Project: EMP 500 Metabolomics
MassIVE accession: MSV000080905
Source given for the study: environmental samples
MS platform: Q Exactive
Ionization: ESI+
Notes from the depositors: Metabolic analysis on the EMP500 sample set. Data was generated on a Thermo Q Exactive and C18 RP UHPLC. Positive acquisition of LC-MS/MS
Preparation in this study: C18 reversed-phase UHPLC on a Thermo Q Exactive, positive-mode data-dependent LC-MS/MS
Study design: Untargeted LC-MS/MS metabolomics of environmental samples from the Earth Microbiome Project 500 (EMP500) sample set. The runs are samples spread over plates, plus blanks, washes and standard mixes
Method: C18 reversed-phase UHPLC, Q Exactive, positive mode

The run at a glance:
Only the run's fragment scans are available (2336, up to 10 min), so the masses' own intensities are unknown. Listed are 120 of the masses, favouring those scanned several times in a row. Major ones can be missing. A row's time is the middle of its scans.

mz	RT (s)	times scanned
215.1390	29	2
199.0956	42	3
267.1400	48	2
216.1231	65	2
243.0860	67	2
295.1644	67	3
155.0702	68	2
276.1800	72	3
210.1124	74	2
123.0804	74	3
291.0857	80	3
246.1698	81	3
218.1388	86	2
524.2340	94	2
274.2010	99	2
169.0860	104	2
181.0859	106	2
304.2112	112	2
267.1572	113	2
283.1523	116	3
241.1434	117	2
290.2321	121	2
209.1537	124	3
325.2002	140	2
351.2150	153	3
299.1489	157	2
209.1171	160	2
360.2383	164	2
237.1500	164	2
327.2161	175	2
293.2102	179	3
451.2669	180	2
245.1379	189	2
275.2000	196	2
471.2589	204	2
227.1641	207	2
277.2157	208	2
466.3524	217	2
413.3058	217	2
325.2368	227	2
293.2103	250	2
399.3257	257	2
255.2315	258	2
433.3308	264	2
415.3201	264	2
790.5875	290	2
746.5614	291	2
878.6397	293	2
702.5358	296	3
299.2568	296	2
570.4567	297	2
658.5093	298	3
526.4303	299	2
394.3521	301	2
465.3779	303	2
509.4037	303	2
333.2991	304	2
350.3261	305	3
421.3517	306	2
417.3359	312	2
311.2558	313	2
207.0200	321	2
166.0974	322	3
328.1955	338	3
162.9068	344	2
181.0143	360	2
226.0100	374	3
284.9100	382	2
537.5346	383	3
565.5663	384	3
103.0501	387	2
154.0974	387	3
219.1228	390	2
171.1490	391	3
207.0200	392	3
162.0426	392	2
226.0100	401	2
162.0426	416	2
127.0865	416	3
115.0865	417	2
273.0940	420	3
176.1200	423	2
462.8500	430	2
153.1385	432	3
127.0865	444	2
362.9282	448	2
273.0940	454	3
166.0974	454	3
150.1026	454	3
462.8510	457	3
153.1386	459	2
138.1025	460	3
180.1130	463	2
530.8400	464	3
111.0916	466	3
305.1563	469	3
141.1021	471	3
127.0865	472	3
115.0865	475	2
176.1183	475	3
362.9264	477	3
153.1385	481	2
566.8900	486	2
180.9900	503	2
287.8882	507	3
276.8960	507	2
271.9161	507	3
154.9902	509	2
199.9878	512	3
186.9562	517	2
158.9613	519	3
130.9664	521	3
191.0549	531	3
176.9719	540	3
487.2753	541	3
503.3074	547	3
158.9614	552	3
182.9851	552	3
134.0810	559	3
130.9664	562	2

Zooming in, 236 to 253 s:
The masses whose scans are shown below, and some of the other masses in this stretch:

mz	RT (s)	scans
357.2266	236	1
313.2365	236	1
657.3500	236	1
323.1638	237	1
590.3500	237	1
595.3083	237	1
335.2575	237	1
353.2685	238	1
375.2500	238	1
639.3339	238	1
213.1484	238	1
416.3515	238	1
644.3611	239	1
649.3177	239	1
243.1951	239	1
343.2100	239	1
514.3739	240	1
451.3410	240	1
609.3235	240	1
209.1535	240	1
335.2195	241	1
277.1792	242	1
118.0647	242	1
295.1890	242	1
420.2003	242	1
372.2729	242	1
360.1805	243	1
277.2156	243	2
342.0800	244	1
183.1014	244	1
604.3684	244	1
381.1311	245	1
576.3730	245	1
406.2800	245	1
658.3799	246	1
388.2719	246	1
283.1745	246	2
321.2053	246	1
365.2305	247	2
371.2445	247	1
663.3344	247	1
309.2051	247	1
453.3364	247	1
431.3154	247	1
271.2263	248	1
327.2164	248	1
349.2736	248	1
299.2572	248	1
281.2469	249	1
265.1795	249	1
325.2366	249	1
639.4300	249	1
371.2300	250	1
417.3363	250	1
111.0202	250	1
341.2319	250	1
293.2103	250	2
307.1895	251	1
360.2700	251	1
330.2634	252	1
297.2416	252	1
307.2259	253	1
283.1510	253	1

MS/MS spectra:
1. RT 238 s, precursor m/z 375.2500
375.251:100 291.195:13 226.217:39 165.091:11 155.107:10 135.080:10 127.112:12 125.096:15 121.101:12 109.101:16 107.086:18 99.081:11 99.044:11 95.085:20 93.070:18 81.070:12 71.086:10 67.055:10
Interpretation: Ion C21H36NaO4+, likely [M+Na]+ of C21H36O4; structure open. This ion alone may not settle the call.
Peaks:
m/z 375.251 C21H36NaO4+ (precursor)
m/z 165.091 C10H13O2+
m/z 155.107 C9H15O2+
m/z 135.080 C9H11O+
m/z 127.112 C8H15O+
m/z 125.096 C8H13O+
m/z 121.101 C9H13+
m/z 109.101 C8H13+
m/z 107.086 C8H11+
m/z 99.081 C6H11O+
m/z 99.044 C5H7O2+
m/z 95.085 C7H11+
m/z 93.070 C7H9+
m/z 81.070 C6H9+
m/z 71.086 C5H11+
m/z 67.055 C5H7+

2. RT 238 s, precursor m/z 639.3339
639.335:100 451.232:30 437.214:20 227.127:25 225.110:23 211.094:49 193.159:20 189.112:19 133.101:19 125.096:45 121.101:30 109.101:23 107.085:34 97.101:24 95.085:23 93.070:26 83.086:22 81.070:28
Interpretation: Tentative composition C31H52NaO12+.
Peaks:
m/z 639.335 C31H52NaO12+ (precursor)
m/z 437.214 C21H34NaO8+
m/z 227.127 C12H19O4+
m/z 225.110 C10H18NaO4+
m/z 211.094 C9H16NaO4+
m/z 193.159 C13H21O+
m/z 189.112 C9H17O4+
m/z 133.101 C10H13+
m/z 125.096 C8H13O+
m/z 121.101 C9H13+
m/z 109.101 C8H13+
m/z 107.085 C8H11+
m/z 97.101 C7H13+
m/z 95.085 C7H11+
m/z 93.070 C7H9+
m/z 83.086 C6H11+
m/z 81.070 C6H9+

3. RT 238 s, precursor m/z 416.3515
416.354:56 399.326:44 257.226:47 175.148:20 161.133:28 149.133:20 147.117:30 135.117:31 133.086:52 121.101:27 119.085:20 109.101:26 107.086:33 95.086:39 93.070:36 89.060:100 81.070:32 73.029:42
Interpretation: Tentative composition C27H46NO2+.
Peaks:
m/z 416.354 C27H46NO2+ (precursor)
m/z 399.326 C27H43O2+ (loss of NH3)
m/z 257.226 C19H29+
m/z 175.148 C13H19+
m/z 161.133 C12H17+
m/z 149.133 C11H17+
m/z 147.117 C11H15+
m/z 135.117 C10H15+
m/z 121.101 C9H13+
m/z 119.085 C9H11+
m/z 109.101 C8H13+
m/z 107.086 C8H11+
m/z 95.086 C7H11+
m/z 93.070 C7H9+
m/z 81.070 C6H9+
m/z 73.029 C3H5O2+

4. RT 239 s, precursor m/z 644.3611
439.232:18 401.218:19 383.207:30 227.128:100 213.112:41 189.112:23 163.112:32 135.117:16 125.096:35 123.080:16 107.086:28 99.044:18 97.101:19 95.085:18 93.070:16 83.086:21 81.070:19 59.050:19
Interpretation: Candidate ion formulas, none certain: C32H54NO12+, score 0.11. Fragments with one fitting formula: 135.117 C10H15+, 107.086 C8H11+, 97.101 C7H13+, 95.085 C7H11+, 93.070 C7H9+, 83.086 C6H11+, 81.070 C6H9+, 59.050 C3H7O+.

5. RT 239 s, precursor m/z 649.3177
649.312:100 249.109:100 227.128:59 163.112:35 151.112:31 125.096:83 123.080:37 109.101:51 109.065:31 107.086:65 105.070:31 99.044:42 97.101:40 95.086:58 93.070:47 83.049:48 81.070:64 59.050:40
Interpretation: Candidate ion formulas, none certain: C29H49N2O14+, score 0.10. Fragments with one fitting formula: 109.101 C8H13+, 107.086 C8H11+, 105.070 C8H9+, 97.101 C7H13+, 95.086 C7H11+, 93.070 C7H9+, 81.070 C6H9+, 59.050 C3H7O+.

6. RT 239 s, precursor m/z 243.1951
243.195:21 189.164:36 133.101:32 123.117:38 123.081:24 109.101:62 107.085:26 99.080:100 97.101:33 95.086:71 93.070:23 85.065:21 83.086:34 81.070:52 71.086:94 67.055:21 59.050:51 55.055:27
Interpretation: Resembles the [M+H-H2O]+ spectrum of FA 18:1;O2 (m/z 297.2424); the precursor differs by -C4H6. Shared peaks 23, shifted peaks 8. Ion formula C14H27O3+. Treat the relationship as a lead only.
Peaks:
m/z 243.195 C14H27O3+ (precursor)
m/z 189.164 C14H21+ (loss of 3 H2O)
m/z 133.101 C10H13+
m/z 123.117 C9H15+
m/z 123.081 C8H11O+
m/z 109.101 C8H13+
m/z 107.085 C8H11+
m/z 99.080 C6H11O+
m/z 97.101 C7H13+
m/z 95.086 C7H11+
m/z 93.070 C7H9+
m/z 83.086 C6H11+
m/z 81.070 C6H9+
m/z 71.086 C5H11+
m/z 67.055 C5H7+
m/z 59.050 C3H7O+
m/z 55.055 C4H7+

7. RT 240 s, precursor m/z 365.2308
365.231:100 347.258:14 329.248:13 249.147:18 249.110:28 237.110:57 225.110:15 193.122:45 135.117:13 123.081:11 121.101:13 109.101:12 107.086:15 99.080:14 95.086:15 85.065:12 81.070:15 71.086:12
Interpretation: Ion formula C21H33O5+; adduct and structure open. This scan alone may not settle the call.
Peaks:
m/z 365.231 C21H33O5+ (precursor)
m/z 193.122 C12H17O2+
m/z 135.117 C10H15+
m/z 123.081 C8H11O+
m/z 121.101 C9H13+
m/z 109.101 C8H13+
m/z 107.086 C8H11+
m/z 99.080 C6H11O+
m/z 95.086 C7H11+
m/z 85.065 C5H9O+
m/z 81.070 C6H9+
m/z 71.086 C5H11+

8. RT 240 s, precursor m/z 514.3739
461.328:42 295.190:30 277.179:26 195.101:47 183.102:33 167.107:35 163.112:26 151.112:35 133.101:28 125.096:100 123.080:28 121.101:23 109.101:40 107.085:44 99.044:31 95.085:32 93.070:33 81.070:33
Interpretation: Candidate ion formulas, none certain: C28H52NO7+, score 0.57. Assuming C28H52NO7+: peaks explained: 461.328 C28H45O5+, 295.190 C17H27O4+, 277.179 C17H25O3+, 195.101 C11H15O3+, 183.102 C10H15O3+, 167.107 C10H15O2+, 163.112 C11H15O+, 151.112 C10H15O+, 133.101 C10H13+, 125.096 C8H13O+, 123.080 C8H11O+, 121.101 C9H13+, 109.101 C8H13+, 107.085 C8H11+, 99.044 C5H7O2+, 95.085 C7H11+, 93.070 C7H9+, 81.070 C6H9+.

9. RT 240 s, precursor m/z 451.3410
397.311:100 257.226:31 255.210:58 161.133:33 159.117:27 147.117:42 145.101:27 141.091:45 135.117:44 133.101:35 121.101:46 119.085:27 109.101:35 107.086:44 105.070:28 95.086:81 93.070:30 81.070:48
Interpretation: Tentative composition C27H47O5+. Likely class: Steroids and steroid derivatives.
Peaks:
m/z 397.311 C27H41O2+ (loss of 3 H2O)
m/z 257.226 C19H29+
m/z 161.133 C12H17+
m/z 159.117 C12H15+
m/z 147.117 C11H15+
m/z 145.101 C11H13+
m/z 141.091 C8H13O2+
m/z 135.117 C10H15+
m/z 133.101 C10H13+
m/z 121.101 C9H13+
m/z 119.085 C9H11+
m/z 109.101 C8H13+
m/z 107.086 C8H11+
m/z 105.070 C8H9+
m/z 95.086 C7H11+
m/z 93.070 C7H9+
m/z 81.070 C6H9+

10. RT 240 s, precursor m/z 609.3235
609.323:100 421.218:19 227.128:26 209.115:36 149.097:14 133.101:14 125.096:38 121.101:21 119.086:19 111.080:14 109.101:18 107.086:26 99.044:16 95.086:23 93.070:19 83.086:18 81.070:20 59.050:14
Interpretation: Ion C30H50NaO11+, likely [M+Na]+ of C30H50O11; structure open. This ion alone may not settle the call.
Peaks:
m/z 609.323 C30H50NaO11+ (precursor)
m/z 421.218 C21H34NaO7+
m/z 227.128 C12H19O4+
m/z 209.115 C10H18NaO3+
m/z 149.097 C10H13O+
m/z 133.101 C10H13+
m/z 125.096 C8H13O+
m/z 121.101 C9H13+
m/z 119.086 C9H11+
m/z 111.080 C7H11O+
m/z 109.101 C8H13+
m/z 107.086 C8H11+
m/z 99.044 C5H7O2+
m/z 95.086 C7H11+
m/z 93.070 C7H9+
m/z 83.086 C6H11+
m/z 81.070 C6H9+
m/z 59.050 C3H7O+

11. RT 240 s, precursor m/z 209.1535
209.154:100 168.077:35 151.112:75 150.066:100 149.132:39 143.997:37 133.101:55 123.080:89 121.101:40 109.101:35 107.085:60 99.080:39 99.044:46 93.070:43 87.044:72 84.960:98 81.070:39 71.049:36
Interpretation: Ion C13H21O2+, likely [M+H]+ of C13H20O2; structure open.
Peaks:
m/z 209.154 C13H21O2+ (precursor)
m/z 151.112 C10H15O+ (loss of C3H6O)
m/z 149.132 C11H17+ (loss of C2H4O2)
m/z 133.101 C10H13+ (loss of C3H8O2)
m/z 123.080 C8H11O+ (loss of C5H10O)
m/z 121.101 C9H13+ (loss of C4H8O2)
m/z 109.101 C8H13+
m/z 107.085 C8H11+
m/z 99.080 C6H11O+
m/z 99.044 C5H7O2+
m/z 93.070 C7H9+
m/z 87.044 C4H7O2+
m/z 81.070 C6H9+
m/z 71.049 C4H7O+
Chance of each structure for C13H20O2 [M+H]+:
CC(=O)C=CC12OC1(C)CCCC2(C)C: 0.07
hydroxy-beta-ionone, CC(=O)C=CC1=C(C)CC(O)CC1(C)C: 0.07
not listed: 0.86

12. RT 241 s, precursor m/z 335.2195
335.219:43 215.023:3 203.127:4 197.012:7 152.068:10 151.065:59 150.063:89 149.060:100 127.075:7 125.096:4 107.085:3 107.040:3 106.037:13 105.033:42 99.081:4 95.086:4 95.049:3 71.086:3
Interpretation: Tentative composition C18H32NaO4+. This scan alone may not settle the call.

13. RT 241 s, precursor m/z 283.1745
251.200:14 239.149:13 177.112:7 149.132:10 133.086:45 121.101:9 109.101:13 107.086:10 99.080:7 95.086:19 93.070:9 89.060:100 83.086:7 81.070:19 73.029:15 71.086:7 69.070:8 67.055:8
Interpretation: Likely Hexaethylene glycol, OCCOCCOCCOCCOCCOCCO (C12H26O7, [M+H]+).
Peaks:
m/z 239.149 C10H23O6+ (loss of C2H4O)
m/z 177.112 C8H17O4+
m/z 149.132 C11H17+
m/z 133.086 C6H13O3+
m/z 121.101 C9H13+
m/z 109.101 C8H13+
m/z 107.086 C8H11+
m/z 99.080 C6H11O+
m/z 95.086 C7H11+
m/z 93.070 C7H9+
m/z 89.060 C4H9O2+
m/z 83.086 C6H11+
m/z 81.070 C6H9+
m/z 73.029 C3H5O2+
m/z 71.086 C5H11+
m/z 69.070 C5H9+
m/z 67.055 C5H7+
Chance of each structure for C12H26O7 [M+H]+:
Hexaethylene glycol, OCCOCCOCCOCCOCCOCCO: 0.79
not listed: 0.21

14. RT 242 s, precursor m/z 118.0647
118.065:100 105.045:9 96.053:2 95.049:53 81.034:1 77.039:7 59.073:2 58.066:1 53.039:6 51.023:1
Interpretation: Tentative composition C8H8N+.

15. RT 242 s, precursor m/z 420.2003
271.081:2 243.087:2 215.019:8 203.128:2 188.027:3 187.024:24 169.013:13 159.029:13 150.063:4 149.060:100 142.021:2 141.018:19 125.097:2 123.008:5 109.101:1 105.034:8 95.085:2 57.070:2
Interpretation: Likely 2-[2-[2-(2-benzoyloxyethoxy)ethoxy]ethoxy]ethyl benzoate, O=C(OCCOCCOCCOCCOC(=O)c1ccccc1)c1ccccc1 (C22H26O7, [M+NH4]+).
Peaks:
m/z 215.019 C8H7O7+
m/z 187.024 C7H7O6+
m/z 169.013 C7H5O5+
m/z 159.029 C6H7O5+
m/z 149.060 C9H9O2+
m/z 141.018 C6H5O4+
m/z 105.034 C7H5O+ benzoyl
Chance of each structure for C22H26O7 [M+NH4]+:
2-[2-[2-(2-benzoyloxyethoxy)ethoxy]ethoxy]ethyl benzoate, O=C(OCCOCCOCCOCCOC(=O)c1ccccc1)c1ccccc1: 0.74
not listed: 0.26

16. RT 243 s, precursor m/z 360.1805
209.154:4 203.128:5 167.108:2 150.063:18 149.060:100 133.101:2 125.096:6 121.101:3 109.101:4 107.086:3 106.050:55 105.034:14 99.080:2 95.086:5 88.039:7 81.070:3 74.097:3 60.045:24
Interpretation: Tentative composition C20H26NO5+. This scan alone may not settle the call.
Peaks:
m/z 203.128 C10H19O4+
m/z 149.060 C9H9O2+
m/z 125.096 C8H13O+
m/z 106.050 C3H8NO3+
m/z 105.034 C7H5O+
m/z 95.086 C7H11+
m/z 88.039 C3H6NO2+
m/z 60.045 C2H6NO+

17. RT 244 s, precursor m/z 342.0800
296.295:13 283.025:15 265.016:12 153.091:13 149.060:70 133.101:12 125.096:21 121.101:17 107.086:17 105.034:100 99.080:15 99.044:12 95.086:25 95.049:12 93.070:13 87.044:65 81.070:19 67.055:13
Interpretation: Candidate ion formulas, none certain: C14H16NO9+, score 0.23. Fragments with one fitting formula: 133.101 C10H13+, 121.101 C9H13+, 107.086 C8H11+, 95.086 C7H11+, 93.070 C7H9+, 87.044 C4H7O2+, 81.070 C6H9+, 67.055 C5H7+.

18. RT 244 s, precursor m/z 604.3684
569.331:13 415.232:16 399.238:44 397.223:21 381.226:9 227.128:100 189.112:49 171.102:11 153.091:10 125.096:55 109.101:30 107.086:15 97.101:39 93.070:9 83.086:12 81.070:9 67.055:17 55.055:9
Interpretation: Comes out with scan 10, and the two masses fit one molecule, C30H50O11, as [M+Na]+ there and [M+NH4]+ here. The ion is then C30H54NO11+.
Peaks:
m/z 569.331 C30H49O10+ (loss of H2O + NH3)
m/z 415.232 C21H35O8+
m/z 399.238 C21H35O7+
m/z 397.223 C21H33O7+
m/z 381.226 C21H33O6+
m/z 227.128 C12H19O4+
m/z 189.112 C9H17O4+
m/z 171.102 C9H15O3+
m/z 153.091 C9H13O2+
m/z 125.096 C8H13O+
m/z 109.101 C8H13+
m/z 107.086 C8H11+
m/z 97.101 C7H13+
m/z 93.070 C7H9+
m/z 83.086 C6H11+
m/z 81.070 C6H9+
m/z 67.055 C5H7+
m/z 55.055 C4H7+

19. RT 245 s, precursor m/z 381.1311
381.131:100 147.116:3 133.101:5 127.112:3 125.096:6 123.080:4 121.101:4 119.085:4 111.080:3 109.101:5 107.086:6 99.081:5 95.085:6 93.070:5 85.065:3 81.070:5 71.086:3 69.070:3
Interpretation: Ion C20H22NaO6+, likely [M+Na]+ of C20H22O6; structure open.
Peaks:
m/z 381.131 C20H22NaO6+ (precursor)
m/z 147.116 C11H15+
m/z 133.101 C10H13+
m/z 127.112 C8H15O+
m/z 125.096 C8H13O+
m/z 123.080 C8H11O+
m/z 121.101 C9H13+
m/z 119.085 C9H11+
m/z 111.080 C7H11O+
m/z 109.101 C8H13+
m/z 107.086 C8H11+
m/z 99.081 C6H11O+
m/z 95.085 C7H11+
m/z 93.070 C7H9+
m/z 85.065 C5H9O+
m/z 81.070 C6H9+
m/z 71.086 C5H11+
m/z 69.070 C5H9+
Chance of each structure for C20H22O6 [M+Na]+:
pinoresinol, COc1cc(C2OCC3C(c4ccc(O)c(OC)c4)OCC23)ccc1O: 0.28
not listed: 0.72

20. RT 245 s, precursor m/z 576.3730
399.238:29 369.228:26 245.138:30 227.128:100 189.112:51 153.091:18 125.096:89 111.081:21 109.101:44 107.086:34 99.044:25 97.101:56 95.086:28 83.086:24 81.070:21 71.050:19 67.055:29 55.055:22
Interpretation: Tentative composition C29H54NO10+.
Peaks:
m/z 399.238 C21H35O7+
m/z 369.228 C20H33O6+
m/z 245.138 C12H21O5+
m/z 227.128 C12H19O4+
m/z 189.112 C9H17O4+
m/z 153.091 C9H13O2+
m/z 125.096 C8H13O+
m/z 111.081 C7H11O+
m/z 109.101 C8H13+
m/z 107.086 C8H11+
m/z 99.044 C5H7O2+
m/z 97.101 C7H13+
m/z 95.086 C7H11+
m/z 83.086 C6H11+
m/z 81.070 C6H9+
m/z 71.050 C4H7O+
m/z 67.055 C5H7+
m/z 55.055 C4H7+

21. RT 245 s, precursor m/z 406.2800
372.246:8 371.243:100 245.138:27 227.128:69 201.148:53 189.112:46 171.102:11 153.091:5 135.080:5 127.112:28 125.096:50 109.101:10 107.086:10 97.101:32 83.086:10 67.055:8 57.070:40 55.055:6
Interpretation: Tentative composition C20H40NO7+.
Peaks:
m/z 371.243 C20H35O6+ (loss of H2O + NH3)
m/z 245.138 C12H21O5+
m/z 201.148 C11H21O3+
m/z 189.112 C9H17O4+
m/z 171.102 C9H15O3+
m/z 153.091 C9H13O2+
m/z 135.080 C9H11O+
m/z 127.112 C8H15O+
m/z 125.096 C8H13O+
m/z 109.101 C8H13+
m/z 107.086 C8H11+
m/z 97.101 C7H13+
m/z 83.086 C6H11+
m/z 67.055 C5H7+
m/z 57.070 C4H9+
m/z 55.055 C4H7+

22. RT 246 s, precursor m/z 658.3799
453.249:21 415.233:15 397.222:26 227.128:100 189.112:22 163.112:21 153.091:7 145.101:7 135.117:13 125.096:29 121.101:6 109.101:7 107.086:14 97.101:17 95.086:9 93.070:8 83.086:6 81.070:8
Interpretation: Candidate ion formulas, none certain: C33H56NO12+, score 0.19. Fragments with one fitting formula: 145.101 C11H13+, 135.117 C10H15+, 121.101 C9H13+, 109.101 C8H13+, 107.086 C8H11+, 97.101 C7H13+, 95.086 C7H11+, 93.070 C7H9+, 83.086 C6H11+, 81.070 C6H9+.

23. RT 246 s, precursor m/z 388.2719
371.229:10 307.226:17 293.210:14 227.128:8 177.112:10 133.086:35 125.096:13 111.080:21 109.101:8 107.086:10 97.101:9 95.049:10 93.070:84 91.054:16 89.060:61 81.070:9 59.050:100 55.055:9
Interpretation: Ion C20H38NO6+, likely [M+NH4]+ of C20H34O6; structure open. This scan alone may not settle the call.
Peaks:
m/z 307.226 C19H31O3+
m/z 293.210 C18H29O3+
m/z 227.128 C12H19O4+
m/z 177.112 C8H17O4+
m/z 133.086 C6H13O3+
m/z 125.096 C8H13O+
m/z 111.080 C7H11O+
m/z 109.101 C8H13+
m/z 107.086 C8H11+
m/z 97.101 C7H13+
m/z 95.049 C6H7O+
m/z 93.070 C7H9+
m/z 91.054 C7H7+
m/z 89.060 C4H9O2+
m/z 81.070 C6H9+
m/z 59.050 C3H7O+
m/z 55.055 C4H7+

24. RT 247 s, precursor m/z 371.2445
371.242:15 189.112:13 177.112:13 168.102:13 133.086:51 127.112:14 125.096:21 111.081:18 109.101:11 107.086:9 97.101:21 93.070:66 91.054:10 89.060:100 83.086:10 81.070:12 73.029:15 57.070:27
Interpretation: Comes out with scan 23, and together they fit one molecule, C20H34O6, as [M+NH4]+ there and [M+H]+ here. That would make the ion C20H35O6+.
Peaks:
m/z 371.242 C20H35O6+ (precursor)
m/z 189.112 C9H17O4+
m/z 177.112 C8H17O4+
m/z 133.086 C6H13O3+
m/z 127.112 C8H15O+
m/z 125.096 C8H13O+
m/z 111.081 C7H11O+
m/z 109.101 C8H13+
m/z 107.086 C8H11+
m/z 97.101 C7H13+
m/z 93.070 C7H9+
m/z 91.054 C7H7+
m/z 89.060 C4H9O2+
m/z 83.086 C6H11+
m/z 81.070 C6H9+
m/z 73.029 C3H5O2+
m/z 57.070 C4H9+

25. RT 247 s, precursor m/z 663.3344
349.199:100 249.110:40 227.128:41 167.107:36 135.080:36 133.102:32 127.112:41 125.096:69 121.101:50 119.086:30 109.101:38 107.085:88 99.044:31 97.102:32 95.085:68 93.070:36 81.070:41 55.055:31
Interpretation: Candidate ion formulas, none certain: C35H51O12+, score 0.15. Fragments with one fitting formula: 167.107 C10H15O2+, 133.102 C10H13+, 121.101 C9H13+, 119.086 C9H11+, 109.101 C8H13+, 107.085 C8H11+, 99.044 C5H7O2+, 97.102 C7H13+, 95.085 C7H11+, 93.070 C7H9+, 81.070 C6H9+, 55.055 C4H7+.

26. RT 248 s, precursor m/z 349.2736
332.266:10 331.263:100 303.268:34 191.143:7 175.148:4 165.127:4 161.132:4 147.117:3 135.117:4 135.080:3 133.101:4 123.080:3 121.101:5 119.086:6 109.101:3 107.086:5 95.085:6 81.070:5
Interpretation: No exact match. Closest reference: Prostaglandin A1, CCCCCC(O)C=CC1C=CC(=O)C1CCCCCCC(=O)O ([M+H-H2O]+ 319.2268), shifted by +30.0470 (+C2H6). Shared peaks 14, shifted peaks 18. That gives C22H37O3+. The formula is firmer than the structure.
Peaks:
m/z 331.263 C22H35O2+ (loss of H2O)
m/z 303.268 C21H35O+ (loss of CH2O2)
m/z 191.143 C13H19O+
m/z 175.148 C13H19+
m/z 165.127 C11H17O+
m/z 161.132 C12H17+
m/z 147.117 C11H15+
m/z 135.117 C10H15+
m/z 135.080 C9H11O+
m/z 133.101 C10H13+
m/z 123.080 C8H11O+
m/z 121.101 C9H13+
m/z 119.086 C9H11+
m/z 109.101 C8H13+
m/z 107.086 C8H11+
m/z 95.085 C7H11+
m/z 81.070 C6H9+

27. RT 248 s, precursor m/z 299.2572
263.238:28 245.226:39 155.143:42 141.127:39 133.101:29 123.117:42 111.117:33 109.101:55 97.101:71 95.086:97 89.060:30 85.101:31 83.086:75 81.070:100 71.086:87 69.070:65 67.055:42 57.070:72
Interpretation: Ion C18H35O3+, likely [M+H]+ of C18H34O3; structure open.
Peaks:
m/z 263.238 C18H31O+ (loss of 2 H2O)
m/z 245.226 C18H29+ (loss of 3 H2O)
m/z 155.143 C10H19O+
m/z 141.127 C9H17O+
m/z 133.101 C10H13+
m/z 123.117 C9H15+
m/z 111.117 C8H15+
m/z 109.101 C8H13+
m/z 97.101 C7H13+
m/z 95.086 C7H11+
m/z 85.101 C6H13+
m/z 83.086 C6H11+
m/z 81.070 C6H9+
m/z 71.086 C5H11+
m/z 69.070 C5H9+
m/z 67.055 C5H7+
m/z 57.070 C4H9+

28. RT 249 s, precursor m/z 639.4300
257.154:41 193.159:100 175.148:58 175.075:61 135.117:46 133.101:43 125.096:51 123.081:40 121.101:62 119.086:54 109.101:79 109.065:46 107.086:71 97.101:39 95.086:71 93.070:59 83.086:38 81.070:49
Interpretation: Candidate ion formulas, none certain: C32H63O12+, score 0.15. Fragments with one fitting formula: 135.117 C10H15+, 133.101 C10H13+, 121.101 C9H13+, 119.086 C9H11+, 109.101 C8H13+, 107.086 C8H11+, 97.101 C7H13+, 95.086 C7H11+, 93.070 C7H9+, 83.086 C6H11+, 81.070 C6H9+.

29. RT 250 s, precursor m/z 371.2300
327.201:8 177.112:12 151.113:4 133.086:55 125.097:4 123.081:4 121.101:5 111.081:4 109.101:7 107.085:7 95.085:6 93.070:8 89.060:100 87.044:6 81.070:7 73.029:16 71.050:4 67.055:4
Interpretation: [M+H]+ of C16H34O9; probably Octaethylene glycol, OCCOCCOCCOCCOCCOCCOCCOCCO or a near isomer.
Peaks:
m/z 327.201 C14H31O8+ (loss of C2H4O)
m/z 177.112 C8H17O4+
m/z 133.086 C6H13O3+
m/z 125.097 C8H13O+
m/z 121.101 C9H13+
m/z 111.081 C7H11O+
m/z 109.101 C8H13+
m/z 107.085 C8H11+
m/z 95.085 C7H11+
m/z 93.070 C7H9+
m/z 89.060 C4H9O2+
m/z 87.044 C4H7O2+
m/z 81.070 C6H9+
m/z 73.029 C3H5O2+
Chance of each structure for C16H34O9 [M+H]+:
Octaethylene glycol, OCCOCCOCCOCCOCCOCCOCCOCCO: 0.43
not listed: 0.57

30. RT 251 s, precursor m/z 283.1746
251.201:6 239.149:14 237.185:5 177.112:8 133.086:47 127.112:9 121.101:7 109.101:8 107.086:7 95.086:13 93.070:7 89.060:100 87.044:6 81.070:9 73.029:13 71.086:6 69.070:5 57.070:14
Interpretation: Likely Hexaethylene glycol, OCCOCCOCCOCCOCCOCCO (C12H26O7, [M+H]+). Likely class: Organooxygen compounds.
Peaks:
m/z 239.149 C10H23O6+ (loss of C2H4O)
m/z 177.112 C8H17O4+
m/z 133.086 C6H13O3+
m/z 127.112 C8H15O+
m/z 121.101 C9H13+
m/z 109.101 C8H13+
m/z 107.086 C8H11+
m/z 95.086 C7H11+
m/z 93.070 C7H9+
m/z 89.060 C4H9O2+
m/z 87.044 C4H7O2+
m/z 81.070 C6H9+
m/z 73.029 C3H5O2+
m/z 71.086 C5H11+
m/z 69.070 C5H9+
m/z 57.070 C4H9+
Chance of each structure for C12H26O7 [M+H]+:
Hexaethylene glycol, OCCOCCOCCOCCOCCOCCO: 0.84
not listed: 0.16

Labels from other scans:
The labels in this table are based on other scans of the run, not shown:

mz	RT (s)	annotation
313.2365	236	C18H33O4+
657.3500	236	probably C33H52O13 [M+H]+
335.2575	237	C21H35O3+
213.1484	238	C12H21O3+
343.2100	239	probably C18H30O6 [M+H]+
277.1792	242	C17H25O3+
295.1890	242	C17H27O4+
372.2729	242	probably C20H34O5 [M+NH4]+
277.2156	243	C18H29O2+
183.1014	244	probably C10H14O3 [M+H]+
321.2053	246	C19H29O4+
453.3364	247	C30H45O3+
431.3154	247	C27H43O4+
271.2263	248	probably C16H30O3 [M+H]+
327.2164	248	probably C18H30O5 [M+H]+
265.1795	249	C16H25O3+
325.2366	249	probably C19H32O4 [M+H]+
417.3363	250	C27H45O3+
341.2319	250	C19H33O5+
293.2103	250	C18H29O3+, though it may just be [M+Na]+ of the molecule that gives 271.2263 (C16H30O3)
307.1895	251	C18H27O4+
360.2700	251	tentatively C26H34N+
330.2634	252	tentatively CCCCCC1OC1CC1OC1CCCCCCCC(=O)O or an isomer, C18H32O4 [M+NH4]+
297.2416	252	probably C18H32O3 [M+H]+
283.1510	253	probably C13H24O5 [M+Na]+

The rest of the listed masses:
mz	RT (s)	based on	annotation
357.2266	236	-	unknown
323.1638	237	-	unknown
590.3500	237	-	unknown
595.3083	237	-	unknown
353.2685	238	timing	probably [M+H]+ of the molecule that gives 375.2500 (C21H36O4)
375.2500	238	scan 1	probably C21H36O4 [M+Na]+
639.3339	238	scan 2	tentatively C31H52NaO12+
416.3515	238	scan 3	tentatively C27H46NO2+
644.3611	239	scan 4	unknown
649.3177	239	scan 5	unknown
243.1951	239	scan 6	C14H27O3+
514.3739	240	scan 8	unknown
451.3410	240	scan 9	tentatively C27H47O5+
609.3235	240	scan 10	probably C30H50O11 [M+Na]+
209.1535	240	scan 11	probably C13H20O2 [M+H]+
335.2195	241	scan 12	tentatively C18H32NaO4+
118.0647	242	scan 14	tentatively C8H8N+
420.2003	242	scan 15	likely 2-[2-[2-(2-benzoyloxyethoxy)ethoxy]ethoxy]ethyl benzoate, C22H26O7 [M+NH4]+, usually a lab contaminant
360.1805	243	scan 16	tentatively C20H26NO5+
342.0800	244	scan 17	unknown
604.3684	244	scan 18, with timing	probably [M+NH4]+ of the molecule that gives 609.3235 (C30H50O11)
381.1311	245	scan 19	probably C20H22O6 [M+Na]+
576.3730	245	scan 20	tentatively C29H54NO10+
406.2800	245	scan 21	tentatively C20H40NO7+
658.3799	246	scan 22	unknown
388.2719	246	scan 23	probably C20H34O6 [M+NH4]+
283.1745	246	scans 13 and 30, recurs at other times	likely Hexaethylene glycol, C12H26O7 [M+H]+, usually a lab contaminant (perhaps background, or a peak's tail)
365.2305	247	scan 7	probably C21H33O5+
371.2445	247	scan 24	tentatively C20H35O6+
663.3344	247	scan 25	unknown
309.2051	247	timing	probably [M+H-H2O]+ of the molecule that gives 327.2164 (C18H30O5)
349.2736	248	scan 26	C22H37O3+
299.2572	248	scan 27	probably C18H34O3 [M+H]+
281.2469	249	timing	probably [M+H-H2O]+ of the molecule that gives 299.2572 (C18H34O3)
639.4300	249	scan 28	unknown
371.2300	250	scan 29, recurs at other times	likely Octaethylene glycol or an isomer, C16H34O9 [M+H]+, usually a lab contaminant (perhaps background, or a peak's tail)
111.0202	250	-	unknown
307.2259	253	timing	probably [M+H-H2O]+ of the molecule that gives 325.2366 (C19H32O4)

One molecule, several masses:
- At 238 s, 2 masses probably come from one molecule, C21H36O4: 375.2500 [M+Na]+ and 353.2685 [M+H]+.
- At 240 s, 2 masses probably come from one molecule, C30H50O11: 609.3235 [M+Na]+ and 604.3684 [M+NH4]+.
- At 248 s, 2 masses probably come from one molecule, C18H30O5: 327.2164 [M+H]+ and 309.2051 [M+H-H2O]+.
- At 248 s, 2 masses probably come from one molecule, C18H34O3: 299.2572 [M+H]+ and 281.2469 [M+H-H2O]+.
- At 249 s, 2 masses probably come from one molecule, C19H32O4: 325.2366 [M+H]+ and 307.2259 [M+H-H2O]+.